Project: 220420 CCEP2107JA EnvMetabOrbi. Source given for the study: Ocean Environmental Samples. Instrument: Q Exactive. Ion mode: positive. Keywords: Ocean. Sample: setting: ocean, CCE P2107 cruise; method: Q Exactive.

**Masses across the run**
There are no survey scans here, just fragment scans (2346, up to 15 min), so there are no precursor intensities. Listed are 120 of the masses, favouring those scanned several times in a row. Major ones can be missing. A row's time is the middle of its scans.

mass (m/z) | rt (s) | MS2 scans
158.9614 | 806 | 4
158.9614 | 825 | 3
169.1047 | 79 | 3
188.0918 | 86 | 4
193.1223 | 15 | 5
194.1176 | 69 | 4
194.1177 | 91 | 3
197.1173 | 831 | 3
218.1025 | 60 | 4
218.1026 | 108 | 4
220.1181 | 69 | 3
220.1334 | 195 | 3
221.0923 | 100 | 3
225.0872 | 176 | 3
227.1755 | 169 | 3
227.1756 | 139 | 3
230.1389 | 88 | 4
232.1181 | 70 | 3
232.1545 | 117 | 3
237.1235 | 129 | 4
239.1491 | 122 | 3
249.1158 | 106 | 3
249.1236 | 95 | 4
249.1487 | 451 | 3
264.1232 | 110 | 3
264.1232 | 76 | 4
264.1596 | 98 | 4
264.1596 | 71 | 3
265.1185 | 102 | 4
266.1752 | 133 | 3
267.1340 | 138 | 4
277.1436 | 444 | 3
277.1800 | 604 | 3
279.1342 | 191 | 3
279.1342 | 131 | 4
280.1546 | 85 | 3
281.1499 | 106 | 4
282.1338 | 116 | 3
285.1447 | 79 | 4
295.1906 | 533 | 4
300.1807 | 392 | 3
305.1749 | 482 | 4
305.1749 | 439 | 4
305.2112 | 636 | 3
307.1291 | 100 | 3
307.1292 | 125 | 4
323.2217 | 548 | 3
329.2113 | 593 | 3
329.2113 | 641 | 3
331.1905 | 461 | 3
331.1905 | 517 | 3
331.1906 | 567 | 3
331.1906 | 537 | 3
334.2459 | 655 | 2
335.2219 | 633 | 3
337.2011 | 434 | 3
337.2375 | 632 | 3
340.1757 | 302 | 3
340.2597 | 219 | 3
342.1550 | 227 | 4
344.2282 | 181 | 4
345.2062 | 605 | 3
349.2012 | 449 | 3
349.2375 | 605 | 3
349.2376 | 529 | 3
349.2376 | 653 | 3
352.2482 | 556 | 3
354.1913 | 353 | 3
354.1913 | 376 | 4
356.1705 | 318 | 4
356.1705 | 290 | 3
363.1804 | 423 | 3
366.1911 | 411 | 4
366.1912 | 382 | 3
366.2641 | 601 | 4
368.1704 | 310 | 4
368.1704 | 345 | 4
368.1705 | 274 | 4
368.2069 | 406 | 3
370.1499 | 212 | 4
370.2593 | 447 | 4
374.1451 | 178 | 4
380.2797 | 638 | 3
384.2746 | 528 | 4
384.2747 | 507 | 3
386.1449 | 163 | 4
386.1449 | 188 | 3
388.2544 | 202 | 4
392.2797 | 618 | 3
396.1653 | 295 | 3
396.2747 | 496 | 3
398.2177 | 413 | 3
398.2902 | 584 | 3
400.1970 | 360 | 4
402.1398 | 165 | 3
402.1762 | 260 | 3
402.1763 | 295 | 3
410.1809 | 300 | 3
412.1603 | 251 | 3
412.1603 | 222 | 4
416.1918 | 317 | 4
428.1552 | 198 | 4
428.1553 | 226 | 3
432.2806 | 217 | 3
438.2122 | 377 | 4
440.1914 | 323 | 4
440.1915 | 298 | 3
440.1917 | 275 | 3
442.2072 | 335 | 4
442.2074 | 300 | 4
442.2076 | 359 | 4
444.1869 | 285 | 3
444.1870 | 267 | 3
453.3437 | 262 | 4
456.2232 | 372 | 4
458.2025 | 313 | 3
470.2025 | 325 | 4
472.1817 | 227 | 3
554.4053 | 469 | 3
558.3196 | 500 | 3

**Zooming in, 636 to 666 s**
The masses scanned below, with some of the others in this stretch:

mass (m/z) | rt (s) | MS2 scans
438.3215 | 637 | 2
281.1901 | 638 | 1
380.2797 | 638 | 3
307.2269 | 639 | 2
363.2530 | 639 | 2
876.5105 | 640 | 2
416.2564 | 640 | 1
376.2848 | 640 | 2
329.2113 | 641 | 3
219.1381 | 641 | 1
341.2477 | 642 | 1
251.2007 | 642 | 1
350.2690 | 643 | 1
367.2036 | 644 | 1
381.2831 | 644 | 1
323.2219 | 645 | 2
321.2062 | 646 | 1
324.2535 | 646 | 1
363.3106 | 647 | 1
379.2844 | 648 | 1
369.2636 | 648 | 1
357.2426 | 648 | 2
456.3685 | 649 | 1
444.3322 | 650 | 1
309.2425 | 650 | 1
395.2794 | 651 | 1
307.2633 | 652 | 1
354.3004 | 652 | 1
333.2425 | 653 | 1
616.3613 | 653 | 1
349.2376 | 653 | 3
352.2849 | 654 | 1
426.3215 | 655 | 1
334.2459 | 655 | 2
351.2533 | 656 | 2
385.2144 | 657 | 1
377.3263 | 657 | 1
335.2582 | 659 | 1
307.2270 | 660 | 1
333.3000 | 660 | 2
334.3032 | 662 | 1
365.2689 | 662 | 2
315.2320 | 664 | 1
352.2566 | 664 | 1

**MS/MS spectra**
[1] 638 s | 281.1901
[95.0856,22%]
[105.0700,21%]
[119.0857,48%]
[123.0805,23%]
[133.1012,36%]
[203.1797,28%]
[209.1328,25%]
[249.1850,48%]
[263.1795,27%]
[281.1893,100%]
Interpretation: Composition C20H25O+; not identified further. (p = 1.00).
Annotated peaks: 281.1893 C20H25O+ (precursor) | 263.1795 C20H23+ loss of H2O | 209.1328 C16H17+ loss of C4H8O | 123.0805 C8H11O+ | 119.0857 C9H11+ | 105.0700 C8H9+ | 95.0856 C7H11+

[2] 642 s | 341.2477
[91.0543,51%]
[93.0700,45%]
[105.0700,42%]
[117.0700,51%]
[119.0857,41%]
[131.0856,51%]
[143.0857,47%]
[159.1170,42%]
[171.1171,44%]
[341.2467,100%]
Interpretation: A weak lead: FA 22:6;O methyl ester, C23H34O3, [M+H-H2O]+. (p = 0.57).
Annotated peaks: 341.2467 C23H33O2+ (precursor) | 171.1171 C13H15+ | 159.1170 C12H15+ | 143.0857 C11H11+ | 119.0857 C9H11+ | 117.0700 C9H9+ | 105.0700 C8H9+ | 93.0700 C7H9+ | 91.0543 C7H7+

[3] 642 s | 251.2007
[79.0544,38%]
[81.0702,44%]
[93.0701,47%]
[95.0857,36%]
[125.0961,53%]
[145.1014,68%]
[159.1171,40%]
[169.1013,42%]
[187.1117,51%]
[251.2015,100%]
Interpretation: Composition C16H27O2+; not identified further. (p = 0.99).
Possible structures for C16H26O2 [M+H]+ (probability): Sclareolide, CC1(C)CCCC2(C)C1CCC1(C)OC(=O)CC12 0.10 | COC1(C)CCC(C(C)C)C2C=C(C)C(=O)CC21 0.07 | none of these 0.83
Annotated peaks: 251.2015 C16H27O2+ (precursor) | 125.0961 C8H13O+ | 95.0857 C7H11+ | 93.0701 C7H9+ | 81.0702 C6H9+ | 79.0544 C6H7+

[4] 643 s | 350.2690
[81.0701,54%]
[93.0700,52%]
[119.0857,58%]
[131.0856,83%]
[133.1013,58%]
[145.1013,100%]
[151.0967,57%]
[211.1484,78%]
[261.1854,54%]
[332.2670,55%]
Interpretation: Tentative composition C21H36NO3+. (p = 0.82).
Annotated peaks: 261.1854 C17H25O2+ loss of C4H11NO | 119.0857 C9H11+ | 93.0700 C7H9+ | 81.0701 C6H9+

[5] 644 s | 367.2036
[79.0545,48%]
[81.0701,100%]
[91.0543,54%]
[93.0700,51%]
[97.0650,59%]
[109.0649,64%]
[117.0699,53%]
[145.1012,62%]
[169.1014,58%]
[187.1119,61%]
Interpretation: Low-mass fragments fit 169.1014 C13H13+, 117.0699 C9H9+, 109.0649 C7H9O+, 97.0650 C6H9O+, 93.0700 C7H9+, 91.0543 C7H7+, 81.0701 C6H9+, 79.0545 C6H7+. Tentative formulas, best first: C20H32O4P+ 0.31.

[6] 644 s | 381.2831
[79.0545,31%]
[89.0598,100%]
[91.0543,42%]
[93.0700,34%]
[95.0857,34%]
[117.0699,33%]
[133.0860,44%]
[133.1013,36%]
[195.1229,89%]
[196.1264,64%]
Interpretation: Ion C22H38NO4+, likely [M+NH4]+ of C22H34O4; structure open. The selected precursor is its M+1 isotope peak. (p = 0.82)

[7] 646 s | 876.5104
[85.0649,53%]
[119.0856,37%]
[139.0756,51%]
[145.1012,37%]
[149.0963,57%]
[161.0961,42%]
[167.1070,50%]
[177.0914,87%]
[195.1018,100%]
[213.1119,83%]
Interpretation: [M+NH4]+ of C47H70O14; a weak lead is CC1=CC(C)CC2(C)CCC(O2)C23CCC(C)(CC(O2)C2OC(C)(CC2=O)C2OC4(CCCC(O4)C(C)C(=O)OC4CC(C5(O)OCCC(C)C5O)OC4C=C1)CCC2O)O3 or something close to it. (p = 0.51).
Annotated peaks: 213.1119 C11H17O4+ | 195.1018 C11H15O3+ | 177.0914 C11H13O2+ | 167.1070 C10H15O2+ | 161.0961 C11H13O+ | 149.0963 C10H13O+ | 139.0756 C8H11O2+ | 119.0856 C9H11+ | 85.0649 C5H9O+

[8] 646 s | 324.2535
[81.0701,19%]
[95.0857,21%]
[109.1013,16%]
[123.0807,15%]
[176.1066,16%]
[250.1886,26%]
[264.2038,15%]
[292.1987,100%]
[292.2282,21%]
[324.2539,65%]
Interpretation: Composition C19H34NO3+; not identified further. (p = 0.99).
Annotated peaks: 324.2539 C19H34NO3+ (precursor) | 292.2282 C18H30NO2+ loss of CH4O | 176.1066 C11H14NO+ | 123.0807 C8H11O+ | 109.1013 C8H13+ | 95.0857 C7H11+ | 81.0701 C6H9+

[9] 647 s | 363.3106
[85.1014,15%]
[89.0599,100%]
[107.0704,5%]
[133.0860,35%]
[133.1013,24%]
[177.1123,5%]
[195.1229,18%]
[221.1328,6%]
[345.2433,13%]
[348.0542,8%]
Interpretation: [M+H]+ of C20H42O5; probably 3,6,9,12-Tetraoxatetracosan-1-ol, CCCCCCCCCCCCOCCOCCOCCOCCO or a near isomer. (p = 0.77). Class: Organooxygen compounds.
Possible structures for C20H42O5 [M+H]+ (probability): 3,6,9,12-Tetraoxatetracosan-1-ol, CCCCCCCCCCCCOCCOCCOCCOCCO 0.22 | none of these 0.78
Annotated peaks: 195.1229 C8H19O5+ | 107.0704 C4H11O3+ | 85.1014 C6H13+

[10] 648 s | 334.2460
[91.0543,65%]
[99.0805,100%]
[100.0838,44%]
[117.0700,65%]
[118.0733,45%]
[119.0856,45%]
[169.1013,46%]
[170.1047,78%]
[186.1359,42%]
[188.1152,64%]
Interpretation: A weak lead: FA 20:5;O methyl ester, C21H32O3, [M+H]+. The selected precursor is its M+1 isotope peak. (p = 0.76)

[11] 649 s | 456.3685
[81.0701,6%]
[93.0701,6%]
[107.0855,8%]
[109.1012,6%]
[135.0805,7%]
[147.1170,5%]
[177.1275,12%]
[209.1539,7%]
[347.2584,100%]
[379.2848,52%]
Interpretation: Tentative composition C26H50NO5+. This spectrum alone may not be enough to confirm it. Some main peaks are unassigned, so the spectrum may be mixed.

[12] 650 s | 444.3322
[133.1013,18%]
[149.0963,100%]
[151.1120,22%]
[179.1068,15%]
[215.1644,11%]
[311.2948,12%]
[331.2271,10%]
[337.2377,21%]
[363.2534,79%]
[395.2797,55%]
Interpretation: Ion C24H46NO6+, likely [M+NH4]+ of C24H42O6; structure open. (p = 0.85).
Annotated peaks: 395.2797 C23H39O5+ | 363.2534 C22H35O4+ | 331.2271 C21H31O3+ | 311.2948 C20H39O2+ | 215.1644 C12H23O3+ | 179.1068 C11H15O2+ | 151.1120 C10H15O+ | 149.0963 C10H13O+

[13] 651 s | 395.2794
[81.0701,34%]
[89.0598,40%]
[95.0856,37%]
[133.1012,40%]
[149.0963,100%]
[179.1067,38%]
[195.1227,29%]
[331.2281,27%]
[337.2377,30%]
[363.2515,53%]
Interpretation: Ion C23H39O5+, likely [M+H]+ of C23H38O5; structure open. (p = 0.70).
Annotated peaks: 337.2377 C20H33O4+ loss of C3H6O | 331.2281 C21H31O3+ | 195.1227 C8H19O5+ | 179.1067 C11H15O2+ | 149.0963 C10H13O+ | 95.0856 C7H11+ | 81.0701 C6H9+

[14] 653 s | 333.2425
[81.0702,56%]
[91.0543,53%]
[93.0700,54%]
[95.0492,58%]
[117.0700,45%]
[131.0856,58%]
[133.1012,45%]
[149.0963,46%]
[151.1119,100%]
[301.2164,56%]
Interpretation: A weak lead: FA 20:5;O methyl ester, C21H32O3, [M+H]+. (p = 0.82).
Annotated peaks: 301.2164 C20H29O2+ loss of CH4O | 151.1119 C10H15O+ | 149.0963 C10H13O+ | 117.0700 C9H9+ | 95.0492 C6H7O+ | 93.0700 C7H9+ | 91.0543 C7H7+ | 81.0702 C6H9+

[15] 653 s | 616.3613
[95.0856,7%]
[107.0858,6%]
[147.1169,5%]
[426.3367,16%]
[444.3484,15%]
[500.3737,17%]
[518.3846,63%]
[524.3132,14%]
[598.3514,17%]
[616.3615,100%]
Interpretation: Neutral losses: H2O to 598.3514, H3PO4 to 518.3846. Tentative formulas, best first: C31H55NO9P+ 0.87. If right, neutral C31H54NO9P, [M+H]+. Under C31H55NO9P+: assigned product ions: 598.3514 C31H53NO8P+, 524.3132 C28H47NO6P+, 518.3846 C31H52NO5+, 444.3484 C28H46NO3+, 426.3367 C28H44NO2+, 147.1169 C11H15+, 107.0858 C8H11+, 95.0856 C7H11+. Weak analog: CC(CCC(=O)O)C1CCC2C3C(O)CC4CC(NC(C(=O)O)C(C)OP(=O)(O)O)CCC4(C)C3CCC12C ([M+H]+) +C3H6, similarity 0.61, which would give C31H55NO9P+.

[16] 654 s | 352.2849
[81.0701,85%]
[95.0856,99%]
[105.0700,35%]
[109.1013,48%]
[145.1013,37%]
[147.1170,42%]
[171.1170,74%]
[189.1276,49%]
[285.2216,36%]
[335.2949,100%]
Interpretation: Tentative composition C21H38NO3+. (p = 0.84).
Annotated peaks: 285.2216 C20H29O+ | 189.1276 C13H17O+ | 171.1170 C13H15+ | 147.1170 C11H15+ | 109.1013 C8H13+ | 105.0700 C8H9+ | 95.0856 C7H11+ | 81.0701 C6H9+

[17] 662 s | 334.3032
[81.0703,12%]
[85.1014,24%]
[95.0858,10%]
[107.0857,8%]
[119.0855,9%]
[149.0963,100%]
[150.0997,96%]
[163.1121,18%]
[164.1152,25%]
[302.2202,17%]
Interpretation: Tentative composition C19H41O4+. The selected precursor is its M+1 isotope peak.

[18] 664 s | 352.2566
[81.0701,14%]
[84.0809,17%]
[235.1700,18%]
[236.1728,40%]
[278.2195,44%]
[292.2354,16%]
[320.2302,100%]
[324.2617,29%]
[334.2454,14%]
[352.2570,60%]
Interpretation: Neutral losses: H2O to 334.2454, CO to 324.2617, CH4O to 320.2302, C2H4O2 to 292.2354. Low-mass fragments fit 84.0809 C5H10N+, 81.0701 C6H9+.

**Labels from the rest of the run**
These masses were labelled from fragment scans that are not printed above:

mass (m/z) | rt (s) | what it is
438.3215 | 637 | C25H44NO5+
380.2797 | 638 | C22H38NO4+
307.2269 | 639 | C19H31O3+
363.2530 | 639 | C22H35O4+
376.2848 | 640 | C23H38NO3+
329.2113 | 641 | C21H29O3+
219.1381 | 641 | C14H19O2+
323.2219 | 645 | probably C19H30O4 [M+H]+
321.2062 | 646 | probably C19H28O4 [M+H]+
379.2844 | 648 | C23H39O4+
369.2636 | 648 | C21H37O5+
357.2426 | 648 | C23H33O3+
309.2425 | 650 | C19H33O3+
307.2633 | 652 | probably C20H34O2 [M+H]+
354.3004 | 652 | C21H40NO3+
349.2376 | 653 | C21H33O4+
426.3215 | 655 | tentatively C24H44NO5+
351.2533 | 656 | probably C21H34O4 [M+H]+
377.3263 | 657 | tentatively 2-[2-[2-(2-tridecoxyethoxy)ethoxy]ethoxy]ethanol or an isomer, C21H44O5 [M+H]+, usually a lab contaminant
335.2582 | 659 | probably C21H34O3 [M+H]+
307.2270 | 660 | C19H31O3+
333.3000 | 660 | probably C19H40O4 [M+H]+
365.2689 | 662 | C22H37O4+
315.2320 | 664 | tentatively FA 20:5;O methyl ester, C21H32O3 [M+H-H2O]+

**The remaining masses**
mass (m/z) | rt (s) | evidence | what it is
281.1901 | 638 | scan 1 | C20H25O+
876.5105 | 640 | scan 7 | tentatively CC1=CC(C)CC2(C)CCC(O2)C23CCC(C)(CC(O2)C2OC(C)(CC2=O)C2OC4(CCCC(O4)C(C)C(=O)OC4CC(C5(O)OCCC(C)C5O)OC4C=C1)CCC2O)O3 or an isomer, C47H70O14 [M+NH4]+
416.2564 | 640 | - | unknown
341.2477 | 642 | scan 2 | tentatively FA 22:6;O methyl ester, C23H34O3 [M+H-H2O]+
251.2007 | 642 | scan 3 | C16H27O2+
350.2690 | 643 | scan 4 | tentatively C21H36NO3+
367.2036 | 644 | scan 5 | unknown
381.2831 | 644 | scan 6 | perhaps an isotope peak of C22H38NO4+
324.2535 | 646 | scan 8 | C19H34NO3+
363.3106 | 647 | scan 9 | likely 3,6,9,12-Tetraoxatetracosan-1-ol or an isomer, C20H42O5 [M+H]+, usually a lab contaminant
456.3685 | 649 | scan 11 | tentatively C26H50NO5+ (the spectrum may be mixed)
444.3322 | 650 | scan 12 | probably C24H42O6 [M+NH4]+
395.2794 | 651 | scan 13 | probably C23H38O5 [M+H]+
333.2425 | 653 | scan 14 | tentatively FA 20:5;O methyl ester, C21H32O3 [M+H]+
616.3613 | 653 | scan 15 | unknown
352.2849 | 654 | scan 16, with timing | probably [M+NH4]+ of the molecule that gives 335.2582 (C21H34O3)
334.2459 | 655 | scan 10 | perhaps an isotope peak of C21H33O3+
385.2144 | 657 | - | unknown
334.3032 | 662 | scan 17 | perhaps an isotope peak of C19H41O4+
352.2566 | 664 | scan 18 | unknown

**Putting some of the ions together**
- At 659 s, 2 masses probably come from one molecule, C21H34O3: 335.2582 [M+H]+ and 352.2849 [M+NH4]+.